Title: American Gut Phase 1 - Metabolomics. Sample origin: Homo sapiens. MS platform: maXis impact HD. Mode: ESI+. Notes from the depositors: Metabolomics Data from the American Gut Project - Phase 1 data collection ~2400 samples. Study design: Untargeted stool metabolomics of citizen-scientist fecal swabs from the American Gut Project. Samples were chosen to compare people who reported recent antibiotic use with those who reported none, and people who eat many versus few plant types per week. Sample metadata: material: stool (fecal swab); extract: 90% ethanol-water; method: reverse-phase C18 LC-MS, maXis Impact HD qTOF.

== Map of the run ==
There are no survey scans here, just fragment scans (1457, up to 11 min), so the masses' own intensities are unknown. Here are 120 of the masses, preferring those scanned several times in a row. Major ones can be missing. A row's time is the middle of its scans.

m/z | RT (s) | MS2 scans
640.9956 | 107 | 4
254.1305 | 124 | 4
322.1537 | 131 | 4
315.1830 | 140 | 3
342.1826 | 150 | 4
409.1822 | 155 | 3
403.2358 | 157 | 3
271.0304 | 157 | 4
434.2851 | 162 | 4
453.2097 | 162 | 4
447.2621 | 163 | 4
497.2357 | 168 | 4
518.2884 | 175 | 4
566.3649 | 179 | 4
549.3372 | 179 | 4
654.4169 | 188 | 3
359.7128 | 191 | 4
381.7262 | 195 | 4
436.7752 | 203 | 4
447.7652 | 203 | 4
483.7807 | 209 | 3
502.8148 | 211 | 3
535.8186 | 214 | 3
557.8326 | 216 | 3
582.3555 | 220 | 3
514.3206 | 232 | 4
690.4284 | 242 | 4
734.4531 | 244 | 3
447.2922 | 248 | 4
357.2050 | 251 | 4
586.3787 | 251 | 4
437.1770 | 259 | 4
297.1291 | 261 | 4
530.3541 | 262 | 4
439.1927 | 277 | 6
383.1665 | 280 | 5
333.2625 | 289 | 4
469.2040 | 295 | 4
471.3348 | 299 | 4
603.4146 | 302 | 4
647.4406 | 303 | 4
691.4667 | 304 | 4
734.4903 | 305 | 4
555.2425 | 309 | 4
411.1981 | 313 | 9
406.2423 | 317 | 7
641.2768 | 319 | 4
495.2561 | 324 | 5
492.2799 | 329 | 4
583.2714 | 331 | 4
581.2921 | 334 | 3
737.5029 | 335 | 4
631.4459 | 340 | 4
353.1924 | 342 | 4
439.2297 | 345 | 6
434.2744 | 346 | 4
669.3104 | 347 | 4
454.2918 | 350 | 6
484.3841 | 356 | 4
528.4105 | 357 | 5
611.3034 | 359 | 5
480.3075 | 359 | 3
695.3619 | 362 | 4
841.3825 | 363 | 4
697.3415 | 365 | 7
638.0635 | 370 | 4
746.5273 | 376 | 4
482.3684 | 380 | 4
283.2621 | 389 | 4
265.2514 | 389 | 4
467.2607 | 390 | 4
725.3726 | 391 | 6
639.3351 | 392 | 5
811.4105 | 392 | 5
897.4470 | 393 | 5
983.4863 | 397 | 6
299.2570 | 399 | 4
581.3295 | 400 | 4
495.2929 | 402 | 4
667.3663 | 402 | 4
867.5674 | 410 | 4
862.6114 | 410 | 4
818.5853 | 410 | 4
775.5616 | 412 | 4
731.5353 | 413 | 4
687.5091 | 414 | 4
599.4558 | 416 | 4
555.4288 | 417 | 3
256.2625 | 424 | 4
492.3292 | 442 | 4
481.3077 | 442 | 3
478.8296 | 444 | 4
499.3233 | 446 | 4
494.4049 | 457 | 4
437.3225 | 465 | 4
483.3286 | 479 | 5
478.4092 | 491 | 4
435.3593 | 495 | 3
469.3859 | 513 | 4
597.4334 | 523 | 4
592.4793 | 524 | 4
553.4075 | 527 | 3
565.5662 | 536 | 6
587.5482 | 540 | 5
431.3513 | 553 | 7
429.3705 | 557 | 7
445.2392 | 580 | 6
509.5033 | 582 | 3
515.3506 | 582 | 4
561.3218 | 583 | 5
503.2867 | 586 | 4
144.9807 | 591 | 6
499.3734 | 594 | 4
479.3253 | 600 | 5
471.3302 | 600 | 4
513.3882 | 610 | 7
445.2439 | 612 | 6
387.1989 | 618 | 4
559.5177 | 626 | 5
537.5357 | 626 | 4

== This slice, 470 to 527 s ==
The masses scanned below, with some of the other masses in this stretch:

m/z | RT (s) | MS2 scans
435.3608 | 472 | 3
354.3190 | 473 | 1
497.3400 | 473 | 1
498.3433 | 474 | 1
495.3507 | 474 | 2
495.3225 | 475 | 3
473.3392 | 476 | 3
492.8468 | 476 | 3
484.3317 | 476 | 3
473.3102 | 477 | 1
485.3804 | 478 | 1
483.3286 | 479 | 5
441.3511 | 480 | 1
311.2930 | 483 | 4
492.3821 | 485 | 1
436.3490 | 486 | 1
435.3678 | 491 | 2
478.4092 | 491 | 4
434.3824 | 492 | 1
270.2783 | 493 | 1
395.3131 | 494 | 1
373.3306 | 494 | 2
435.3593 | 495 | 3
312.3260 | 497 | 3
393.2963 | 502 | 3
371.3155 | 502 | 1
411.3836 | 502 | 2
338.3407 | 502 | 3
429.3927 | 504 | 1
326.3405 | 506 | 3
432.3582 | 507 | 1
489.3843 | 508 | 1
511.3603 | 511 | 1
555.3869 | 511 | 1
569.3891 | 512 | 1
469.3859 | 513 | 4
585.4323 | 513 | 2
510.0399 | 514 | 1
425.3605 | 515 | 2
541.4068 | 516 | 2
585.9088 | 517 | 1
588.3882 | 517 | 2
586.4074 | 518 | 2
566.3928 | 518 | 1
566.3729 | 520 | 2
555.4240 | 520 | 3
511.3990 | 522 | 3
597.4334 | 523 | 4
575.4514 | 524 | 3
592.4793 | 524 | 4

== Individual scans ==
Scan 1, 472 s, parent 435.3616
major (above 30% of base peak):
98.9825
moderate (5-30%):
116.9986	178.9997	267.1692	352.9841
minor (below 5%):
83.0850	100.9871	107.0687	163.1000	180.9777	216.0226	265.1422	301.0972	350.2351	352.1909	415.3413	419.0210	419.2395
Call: Ion formula probably C24H52O4P+. A better scan would help confirm this. Some main peaks are unassigned, so the spectrum may be mixed.

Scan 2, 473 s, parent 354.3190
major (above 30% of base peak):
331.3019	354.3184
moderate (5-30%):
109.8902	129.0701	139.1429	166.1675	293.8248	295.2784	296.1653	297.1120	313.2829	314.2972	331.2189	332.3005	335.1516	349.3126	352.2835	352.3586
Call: Low-mass fragments fit 129.0701 C10H9+.

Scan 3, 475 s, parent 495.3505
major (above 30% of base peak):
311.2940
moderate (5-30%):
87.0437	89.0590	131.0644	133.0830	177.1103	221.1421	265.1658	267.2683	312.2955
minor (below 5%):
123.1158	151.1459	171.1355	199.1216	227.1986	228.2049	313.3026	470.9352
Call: Low-mass fragments fit 89.0590 C4H9O2+, 87.0437 C4H7O2+.

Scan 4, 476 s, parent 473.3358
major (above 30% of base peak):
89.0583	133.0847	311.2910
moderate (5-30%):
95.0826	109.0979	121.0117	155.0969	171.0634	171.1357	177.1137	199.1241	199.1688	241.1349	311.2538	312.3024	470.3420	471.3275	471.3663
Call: Ion formula probably C31H46NaO2+. A better scan would help confirm this.

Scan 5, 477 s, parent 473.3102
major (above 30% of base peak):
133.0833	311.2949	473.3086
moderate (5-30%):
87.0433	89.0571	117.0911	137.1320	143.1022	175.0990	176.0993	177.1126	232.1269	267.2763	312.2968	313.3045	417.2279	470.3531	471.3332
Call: Ion formula probably C25H45O8+. A better scan would help confirm this. (p = 0.70)

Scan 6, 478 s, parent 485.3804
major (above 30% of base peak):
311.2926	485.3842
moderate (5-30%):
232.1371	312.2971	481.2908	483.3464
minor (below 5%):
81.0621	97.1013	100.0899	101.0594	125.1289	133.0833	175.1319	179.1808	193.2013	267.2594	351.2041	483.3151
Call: Ion formula probably C28H53O6+. A better scan would help confirm this. (p = 0.76).
Chance of each structure for C28H52O6 [M+H]+:
  C=C(C)C(=O)OCCOCCOCCOC(=O)CCCCCCCCCCCCCCCCC: 0.12
  other: 0.88

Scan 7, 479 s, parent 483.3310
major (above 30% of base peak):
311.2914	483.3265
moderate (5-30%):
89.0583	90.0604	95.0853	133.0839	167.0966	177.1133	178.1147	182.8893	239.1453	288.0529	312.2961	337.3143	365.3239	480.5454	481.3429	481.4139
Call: Ion formula probably C25H48NaO7+. This ion alone may not settle the call.

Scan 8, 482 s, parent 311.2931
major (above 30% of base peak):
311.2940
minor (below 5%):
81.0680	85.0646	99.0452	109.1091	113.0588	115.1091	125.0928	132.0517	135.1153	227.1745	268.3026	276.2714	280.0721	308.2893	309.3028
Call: Composition C20H39O2+; not identified further. A better scan would help confirm this.

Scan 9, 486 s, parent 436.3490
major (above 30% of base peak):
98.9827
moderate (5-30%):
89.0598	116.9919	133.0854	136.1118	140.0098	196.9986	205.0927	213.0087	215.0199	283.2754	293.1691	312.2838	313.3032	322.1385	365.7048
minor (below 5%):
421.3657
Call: Low-mass fragments fit 136.1118 C9H14N+, 89.0598 C4H9O2+.

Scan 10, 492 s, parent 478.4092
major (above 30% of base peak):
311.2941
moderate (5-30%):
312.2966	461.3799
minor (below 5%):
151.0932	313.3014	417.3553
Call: Neutral losses: NH3 to 461.3799. Composition C26H56NO6+; not identified further. Some main peaks are unassigned, so the spectrum may be mixed.

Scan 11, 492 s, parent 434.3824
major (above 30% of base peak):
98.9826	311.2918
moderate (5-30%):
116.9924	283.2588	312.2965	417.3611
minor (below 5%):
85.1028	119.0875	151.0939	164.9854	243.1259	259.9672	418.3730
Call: Composition C24H52NO5+; not identified further. Some main peaks are unassigned, so the spectrum may be mixed.

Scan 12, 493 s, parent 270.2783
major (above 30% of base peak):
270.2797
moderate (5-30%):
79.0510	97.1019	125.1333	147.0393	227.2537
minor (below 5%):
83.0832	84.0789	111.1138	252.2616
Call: Composition C17H36NO+; not identified further.

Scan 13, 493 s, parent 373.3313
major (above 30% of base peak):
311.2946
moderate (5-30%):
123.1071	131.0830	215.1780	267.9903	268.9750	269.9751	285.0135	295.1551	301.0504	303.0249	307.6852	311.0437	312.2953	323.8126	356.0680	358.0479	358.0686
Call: Ion C22H45O4+, likely [M+H]+ of C22H44O4; structure open. (p = 0.85). Likely class: Fatty Acyls.
Chance of each structure for C22H44O4 [M+H]+:
  2-(2-hydroxyethoxy)ethyl octadecanoate, CCCCCCCCCCCCCCCCCC(=O)OCCOCCO: 0.46
  2-(2-hydroxyethoxy)ethyl 16-methylheptadecanoate, CC(C)CCCCCCCCCCCCCCC(=O)OCCOCCO: 0.14
  2-(2-hydroxyethoxy)ethyl 2-octyldecanoate, CCCCCCCCC(CCCCCCCC)C(=O)OCCOCCO: 0.05
  other: 0.35

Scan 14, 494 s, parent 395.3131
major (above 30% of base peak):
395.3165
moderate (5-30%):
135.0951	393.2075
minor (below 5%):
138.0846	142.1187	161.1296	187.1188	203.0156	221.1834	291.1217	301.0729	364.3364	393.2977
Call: Comes out with scan 13, and together they fit one molecule, C22H44O4, as [M+H]+ there and [M+Na]+ here. Without that clue: Ion formula probably C24H43O4+. A better scan would help confirm this.

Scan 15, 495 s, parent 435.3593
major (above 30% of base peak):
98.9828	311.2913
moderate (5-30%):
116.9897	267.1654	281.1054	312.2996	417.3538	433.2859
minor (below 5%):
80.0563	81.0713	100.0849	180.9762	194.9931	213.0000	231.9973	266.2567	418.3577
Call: Composition C24H52O4P+; not identified further. A better scan would help confirm this.

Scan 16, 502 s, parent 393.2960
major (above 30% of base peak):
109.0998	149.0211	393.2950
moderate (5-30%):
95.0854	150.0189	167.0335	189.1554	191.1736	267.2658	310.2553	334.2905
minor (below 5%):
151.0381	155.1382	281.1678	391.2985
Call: Ion formula probably C22H42NaO4+. A better scan would help confirm this.

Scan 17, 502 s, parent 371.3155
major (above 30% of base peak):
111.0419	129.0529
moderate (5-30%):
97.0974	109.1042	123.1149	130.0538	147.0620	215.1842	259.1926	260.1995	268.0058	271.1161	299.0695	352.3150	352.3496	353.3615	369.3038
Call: Ion formula probably C22H43O4+. A better scan would help confirm this. Some main peaks are unassigned, so the spectrum may be mixed.

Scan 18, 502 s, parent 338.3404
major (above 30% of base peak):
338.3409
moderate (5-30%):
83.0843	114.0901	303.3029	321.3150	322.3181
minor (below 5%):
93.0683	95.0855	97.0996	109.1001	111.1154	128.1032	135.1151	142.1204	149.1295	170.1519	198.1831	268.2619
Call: Neutral losses: H2O + NH3 to 303.3029. Tentatively the lipid FA 22:1 amide (C22H43NO, [M+H]+).

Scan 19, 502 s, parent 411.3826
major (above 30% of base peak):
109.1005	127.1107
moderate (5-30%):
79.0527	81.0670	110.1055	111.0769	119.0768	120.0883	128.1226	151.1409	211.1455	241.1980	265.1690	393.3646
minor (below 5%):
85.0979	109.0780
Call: Ion C26H51O3+, likely [M+H]+ of C26H50O3; structure open. A better scan would help confirm this. (p = 0.72)

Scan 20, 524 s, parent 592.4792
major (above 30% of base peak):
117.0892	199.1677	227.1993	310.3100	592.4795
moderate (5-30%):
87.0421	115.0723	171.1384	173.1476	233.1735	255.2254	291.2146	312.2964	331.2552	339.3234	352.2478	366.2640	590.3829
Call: Ion formula probably C32H66NO8+. A better scan would help confirm this. (p = 0.78)

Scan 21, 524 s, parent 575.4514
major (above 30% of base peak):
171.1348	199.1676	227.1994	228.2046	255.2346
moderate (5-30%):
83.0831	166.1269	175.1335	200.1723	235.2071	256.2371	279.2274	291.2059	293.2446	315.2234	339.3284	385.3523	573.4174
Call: Ion formula probably C32H63O8+. A better scan would help confirm this.

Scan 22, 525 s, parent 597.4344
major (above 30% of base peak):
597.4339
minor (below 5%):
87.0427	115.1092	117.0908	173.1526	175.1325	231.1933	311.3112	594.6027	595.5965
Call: Ion formula probably C32H62NaO8+. This ion alone may not settle the call.

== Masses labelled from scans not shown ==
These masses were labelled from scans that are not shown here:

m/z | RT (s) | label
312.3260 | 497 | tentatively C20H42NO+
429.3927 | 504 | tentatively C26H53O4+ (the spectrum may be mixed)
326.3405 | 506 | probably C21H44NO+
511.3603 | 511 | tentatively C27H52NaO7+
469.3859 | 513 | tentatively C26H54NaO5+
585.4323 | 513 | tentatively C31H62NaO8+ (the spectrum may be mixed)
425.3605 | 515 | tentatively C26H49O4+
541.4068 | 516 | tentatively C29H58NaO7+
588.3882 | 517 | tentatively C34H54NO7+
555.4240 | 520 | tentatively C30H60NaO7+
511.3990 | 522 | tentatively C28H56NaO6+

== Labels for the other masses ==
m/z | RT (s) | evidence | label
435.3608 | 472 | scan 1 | tentatively C24H52O4P+ (the spectrum may be mixed)
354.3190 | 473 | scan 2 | unassigned
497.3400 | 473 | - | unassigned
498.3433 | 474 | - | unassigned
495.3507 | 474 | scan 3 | unassigned
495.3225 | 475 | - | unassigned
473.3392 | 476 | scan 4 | tentatively C31H46NaO2+
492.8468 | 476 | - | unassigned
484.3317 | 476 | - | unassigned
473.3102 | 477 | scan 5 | tentatively C25H45O8+
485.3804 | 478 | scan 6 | tentatively C28H53O6+
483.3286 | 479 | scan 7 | tentatively C25H48NaO7+
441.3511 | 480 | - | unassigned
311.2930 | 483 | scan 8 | probably C20H39O2+
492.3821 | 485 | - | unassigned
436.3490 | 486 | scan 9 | unassigned
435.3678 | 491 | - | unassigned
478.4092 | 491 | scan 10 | probably C26H56NO6+ (the spectrum may be mixed)
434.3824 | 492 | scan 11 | probably C24H52NO5+ (the spectrum may be mixed)
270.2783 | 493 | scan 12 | probably C17H36NO+
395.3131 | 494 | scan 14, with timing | tentatively C24H43O4+, though it may just be [M+Na]+ of the molecule that gives 373.3306 (C22H44O4)
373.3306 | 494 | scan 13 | probably C22H44O4 [M+H]+
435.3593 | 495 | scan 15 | probably C24H52O4P+
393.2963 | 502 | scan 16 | tentatively C22H42NaO4+
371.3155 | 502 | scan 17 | tentatively C22H43O4+ (the spectrum may be mixed)
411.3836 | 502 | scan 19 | probably C26H50O3 [M+H]+
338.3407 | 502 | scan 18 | tentatively FA 22:1 amide, C22H43NO [M+H]+, usually a lab contaminant
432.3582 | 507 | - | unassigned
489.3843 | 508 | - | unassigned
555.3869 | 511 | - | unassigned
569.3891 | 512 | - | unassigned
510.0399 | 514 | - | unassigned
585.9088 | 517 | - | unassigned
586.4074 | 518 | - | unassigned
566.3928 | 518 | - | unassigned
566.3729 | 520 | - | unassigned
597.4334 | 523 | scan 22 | tentatively C32H62NaO8+
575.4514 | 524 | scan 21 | tentatively C32H63O8+
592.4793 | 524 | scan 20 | tentatively C32H66NO8+